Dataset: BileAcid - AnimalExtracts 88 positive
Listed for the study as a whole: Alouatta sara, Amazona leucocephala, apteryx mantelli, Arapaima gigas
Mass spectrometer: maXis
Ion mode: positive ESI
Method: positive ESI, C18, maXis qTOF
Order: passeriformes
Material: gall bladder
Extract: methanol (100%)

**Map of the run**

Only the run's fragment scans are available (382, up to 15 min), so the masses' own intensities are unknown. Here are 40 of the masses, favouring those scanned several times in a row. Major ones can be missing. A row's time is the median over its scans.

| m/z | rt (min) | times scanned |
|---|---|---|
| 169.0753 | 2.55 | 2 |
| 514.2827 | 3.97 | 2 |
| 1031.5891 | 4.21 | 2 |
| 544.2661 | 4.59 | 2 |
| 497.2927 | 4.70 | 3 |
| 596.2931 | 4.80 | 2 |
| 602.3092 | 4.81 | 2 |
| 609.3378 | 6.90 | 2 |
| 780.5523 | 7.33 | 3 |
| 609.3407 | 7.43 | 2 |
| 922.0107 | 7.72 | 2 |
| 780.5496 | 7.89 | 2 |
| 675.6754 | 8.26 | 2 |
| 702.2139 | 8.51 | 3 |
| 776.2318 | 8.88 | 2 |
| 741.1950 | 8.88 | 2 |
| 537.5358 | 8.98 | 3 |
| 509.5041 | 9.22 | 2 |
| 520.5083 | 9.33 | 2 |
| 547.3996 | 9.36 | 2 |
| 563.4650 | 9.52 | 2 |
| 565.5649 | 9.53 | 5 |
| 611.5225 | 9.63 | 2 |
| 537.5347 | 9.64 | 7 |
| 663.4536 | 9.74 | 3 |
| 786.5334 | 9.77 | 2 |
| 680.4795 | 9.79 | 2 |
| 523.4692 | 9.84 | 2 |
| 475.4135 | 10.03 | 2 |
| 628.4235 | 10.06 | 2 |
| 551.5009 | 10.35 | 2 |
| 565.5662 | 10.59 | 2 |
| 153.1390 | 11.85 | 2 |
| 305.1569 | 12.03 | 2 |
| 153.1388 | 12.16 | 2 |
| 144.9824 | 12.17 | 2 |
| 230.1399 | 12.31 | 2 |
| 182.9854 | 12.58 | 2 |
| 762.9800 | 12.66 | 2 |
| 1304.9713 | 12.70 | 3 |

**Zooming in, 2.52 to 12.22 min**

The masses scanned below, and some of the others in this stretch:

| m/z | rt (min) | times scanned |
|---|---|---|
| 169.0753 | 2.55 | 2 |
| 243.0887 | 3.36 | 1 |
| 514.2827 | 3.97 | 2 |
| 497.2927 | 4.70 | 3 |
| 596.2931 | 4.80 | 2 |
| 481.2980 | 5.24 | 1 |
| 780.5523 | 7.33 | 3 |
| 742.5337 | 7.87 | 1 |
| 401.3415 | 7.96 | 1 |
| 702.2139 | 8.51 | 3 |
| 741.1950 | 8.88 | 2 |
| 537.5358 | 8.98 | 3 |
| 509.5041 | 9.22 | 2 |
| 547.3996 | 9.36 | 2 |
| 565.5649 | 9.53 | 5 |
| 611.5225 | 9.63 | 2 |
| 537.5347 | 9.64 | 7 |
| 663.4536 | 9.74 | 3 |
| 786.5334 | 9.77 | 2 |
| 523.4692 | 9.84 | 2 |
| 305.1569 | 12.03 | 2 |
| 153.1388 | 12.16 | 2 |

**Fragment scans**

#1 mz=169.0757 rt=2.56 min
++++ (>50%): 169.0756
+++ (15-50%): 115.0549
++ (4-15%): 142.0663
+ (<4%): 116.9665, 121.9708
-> C11H9N2+; most likely C11H8N2 as [M+H]+. No structure assigned. (p = 0.92).
Peaks:
169.0756: precursor
115.0549: C9H7+ loss of C2H2N2
Chance of each structure for C11H8N2 [M+H]+:
Norharman, c1ccc2c(c1)[nH]c1cnccc12: 0.38
Carboline, c1ccc2c(c1)[nH]c1ncccc12: 0.21
5-Carboline, c1ccc2c(c1)[nH]c1ccncc12: 0.06
none of these: 0.35

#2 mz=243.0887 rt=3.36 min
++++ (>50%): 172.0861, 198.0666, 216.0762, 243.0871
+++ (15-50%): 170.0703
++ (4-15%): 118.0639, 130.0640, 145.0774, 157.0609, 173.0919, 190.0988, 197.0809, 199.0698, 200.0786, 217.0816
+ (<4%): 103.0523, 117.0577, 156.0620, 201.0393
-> lumichrome, C12H10N4O2, [M+H]+, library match (level 2). SMILES Cc1cc2nc3[nH]c(=O)[nH]c(=O)c3nc2cc1C.
Peaks:
243.0871: precursor
216.0762: C11H10N3O2+ loss of HCN
198.0666: C11H8N3O+ loss of CH3NO
172.0861: C10H10N3+ loss of C2HNO2

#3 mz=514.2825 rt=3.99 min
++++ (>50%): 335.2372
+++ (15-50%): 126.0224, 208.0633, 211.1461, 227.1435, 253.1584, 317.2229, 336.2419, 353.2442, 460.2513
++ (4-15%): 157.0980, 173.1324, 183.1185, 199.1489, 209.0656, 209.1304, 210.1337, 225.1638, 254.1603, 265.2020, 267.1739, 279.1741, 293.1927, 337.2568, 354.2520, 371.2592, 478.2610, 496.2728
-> C26H44NO7S+; most likely C26H43NO7S as [M+H]+. No structure assigned. (p = 0.94). Class: Steroids and steroid derivatives.
Peaks:
496.2728: C26H42NO6S+ loss of H2O
478.2610: C26H40NO5S+ loss of 2 H2O
460.2513: C26H38NO4S+ loss of 3 H2O
371.2592: C24H35O3+
337.2568: C21H37OS+
335.2372: C24H31O+
293.1927: C18H29OS+
279.1741: C20H23O+
267.1739: C19H23O+
265.2020: C13H29O5+
253.1584: C18H21O+
227.1435: C16H19O+
225.1638: C17H21+
210.1337: C8H20NO5+
208.0633: C7H14NO4S+
199.1489: C15H19+
173.1324: C13H17+
126.0224: C2H8NO3S+
Chance of each structure for C26H43NO7S [M+H]+:
7-oxo-taurodeoxycholate, CC(CCC(=O)NCCS(=O)(=O)O)C1CCC2C3C(=O)CC4CC(O)CCC4(C)C3CC(O)C12C: 0.49
CC(CCC(=O)NCCS(=O)(=O)O)C1CCC23C4C(CC(O)C12C)C1(C)CCC(O)CC1CC43O: 0.03
none of these: 0.48

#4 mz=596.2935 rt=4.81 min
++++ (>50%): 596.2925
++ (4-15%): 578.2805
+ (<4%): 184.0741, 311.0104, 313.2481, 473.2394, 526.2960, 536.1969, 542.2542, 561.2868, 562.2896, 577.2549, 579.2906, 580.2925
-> Formula C30H39FN7O3P ([M+H]+), rings plus double bonds: 15. No structure assigned.

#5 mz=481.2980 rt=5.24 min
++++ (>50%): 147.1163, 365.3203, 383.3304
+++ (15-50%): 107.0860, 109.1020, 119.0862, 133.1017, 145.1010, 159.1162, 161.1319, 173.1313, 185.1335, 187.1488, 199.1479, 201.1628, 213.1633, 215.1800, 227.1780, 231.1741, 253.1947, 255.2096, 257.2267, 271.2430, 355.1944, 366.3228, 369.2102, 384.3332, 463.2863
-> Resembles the [M+H-2H2O]+ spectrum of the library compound (CC(CCCC(C)(O)COS(=O)(=O)O)C1CCC2C3C(O)CC4CC(O)CCC4(C)C3CC(O)C12C, m/z 497.2931); the precursor differs by -O. Ion formula C27H45O5S+. Treat the relationship as a lead only.
Peaks:
463.2863: C27H43O4S+ loss of H2O
383.3304: C27H43O+ loss of H2O4S
271.2430: C20H31+
257.2267: C19H29+
253.1947: C19H25+
215.1800: C16H23+
213.1633: C16H21+
199.1479: C15H19+
187.1488: C14H19+
185.1335: C14H17+
161.1319: C12H17+
159.1162: C12H15+
147.1163: C11H15+
145.1010: C11H13+
133.1017: C10H13+
119.0862: C9H11+
109.1020: C8H13+
107.0860: C8H11+

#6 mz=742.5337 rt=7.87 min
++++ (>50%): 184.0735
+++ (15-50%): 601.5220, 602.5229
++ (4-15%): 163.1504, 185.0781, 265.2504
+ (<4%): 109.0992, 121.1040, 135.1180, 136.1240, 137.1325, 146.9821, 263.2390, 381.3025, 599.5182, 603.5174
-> The ion is C41H77NO8P+. (p = 0.99).
Peaks:
601.5220: C39H69O4+
184.0735: C5H15NO4P+

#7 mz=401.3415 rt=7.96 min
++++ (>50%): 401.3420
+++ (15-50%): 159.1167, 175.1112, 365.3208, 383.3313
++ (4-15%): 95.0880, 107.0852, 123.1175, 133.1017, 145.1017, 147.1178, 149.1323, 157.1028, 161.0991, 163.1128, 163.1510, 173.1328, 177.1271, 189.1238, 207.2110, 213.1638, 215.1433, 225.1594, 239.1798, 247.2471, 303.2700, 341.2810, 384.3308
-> The ion is C27H45O2+. (p = 1.00).
Peaks:
401.3420: precursor
383.3313: C27H43O+ loss of H2O
365.3208: C27H41+ loss of 2 H2O
215.1433: C15H19O+
213.1638: C16H21+
207.2110: C15H27+
177.1271: C12H17O+
175.1112: C12H15O+
173.1328: C13H17+
163.1128: C11H15O+
159.1167: C12H15+
149.1323: C11H17+
147.1178: C11H15+
145.1017: C11H13+
133.1017: C10H13+
123.1175: C9H15+
107.0852: C8H11+
Chance of each structure:
alfacalcidol, C=C1C(=CC=C2CCCC3(C)C2CCC3C(C)CCCC(C)C)CC(O)CC1O as [M+H]+: 0.27
7-Oxocholesterol, CC(C)CCCC(C)C1CCC2C3C(=O)C=C4CC(O)CCC4(C)C3CCC12C as [M+H]+: 0.16
7alpha,25-dihydroxycholesterol, CC(CCCC(C)(C)O)C1CCC2C3C(O)C=C4CC(O)CCC4(C)C3CCC12C as [M+H-H2O]+: 0.07
none of these: 0.50

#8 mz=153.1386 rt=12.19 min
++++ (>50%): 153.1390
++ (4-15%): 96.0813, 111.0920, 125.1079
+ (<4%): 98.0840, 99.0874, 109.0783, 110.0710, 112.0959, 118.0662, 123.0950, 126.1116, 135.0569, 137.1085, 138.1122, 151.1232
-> The ion is C9H17N2+. (p = 1.00).
Peaks:
153.1390: precursor
125.1079: C7H13N2+ loss of C2H4
111.0920: C6H11N2+ loss of C3H6
96.0813: C6H10N+ loss of C3H7N

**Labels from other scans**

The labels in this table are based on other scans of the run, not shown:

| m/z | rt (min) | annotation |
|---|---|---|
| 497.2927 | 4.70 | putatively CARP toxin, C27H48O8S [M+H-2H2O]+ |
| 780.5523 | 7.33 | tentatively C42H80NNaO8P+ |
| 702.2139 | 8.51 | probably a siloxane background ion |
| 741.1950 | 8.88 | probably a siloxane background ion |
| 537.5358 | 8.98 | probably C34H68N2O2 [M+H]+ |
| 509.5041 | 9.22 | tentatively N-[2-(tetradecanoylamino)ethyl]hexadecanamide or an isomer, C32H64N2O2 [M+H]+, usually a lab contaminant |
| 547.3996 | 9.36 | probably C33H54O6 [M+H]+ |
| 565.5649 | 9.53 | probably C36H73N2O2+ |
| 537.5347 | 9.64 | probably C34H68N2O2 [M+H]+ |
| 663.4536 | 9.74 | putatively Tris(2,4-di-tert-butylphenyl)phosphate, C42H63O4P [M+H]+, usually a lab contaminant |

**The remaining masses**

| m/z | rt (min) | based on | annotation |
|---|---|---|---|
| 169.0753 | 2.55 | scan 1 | probably C11H8N2 [M+H]+ |
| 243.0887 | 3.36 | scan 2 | putatively lumichrome, C12H10N4O2 [M+H]+ |
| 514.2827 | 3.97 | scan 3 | probably C26H43NO7S [M+H]+ |
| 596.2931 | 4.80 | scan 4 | probably C30H39FN7O3P [M+H]+ |
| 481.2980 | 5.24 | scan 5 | C27H45O5S+ |
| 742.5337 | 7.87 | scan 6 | C41H77NO8P+ |
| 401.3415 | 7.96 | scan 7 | C27H45O2+ |
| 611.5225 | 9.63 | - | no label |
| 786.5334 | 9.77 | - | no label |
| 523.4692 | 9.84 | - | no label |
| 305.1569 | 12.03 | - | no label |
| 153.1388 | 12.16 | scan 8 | C9H17N2+ |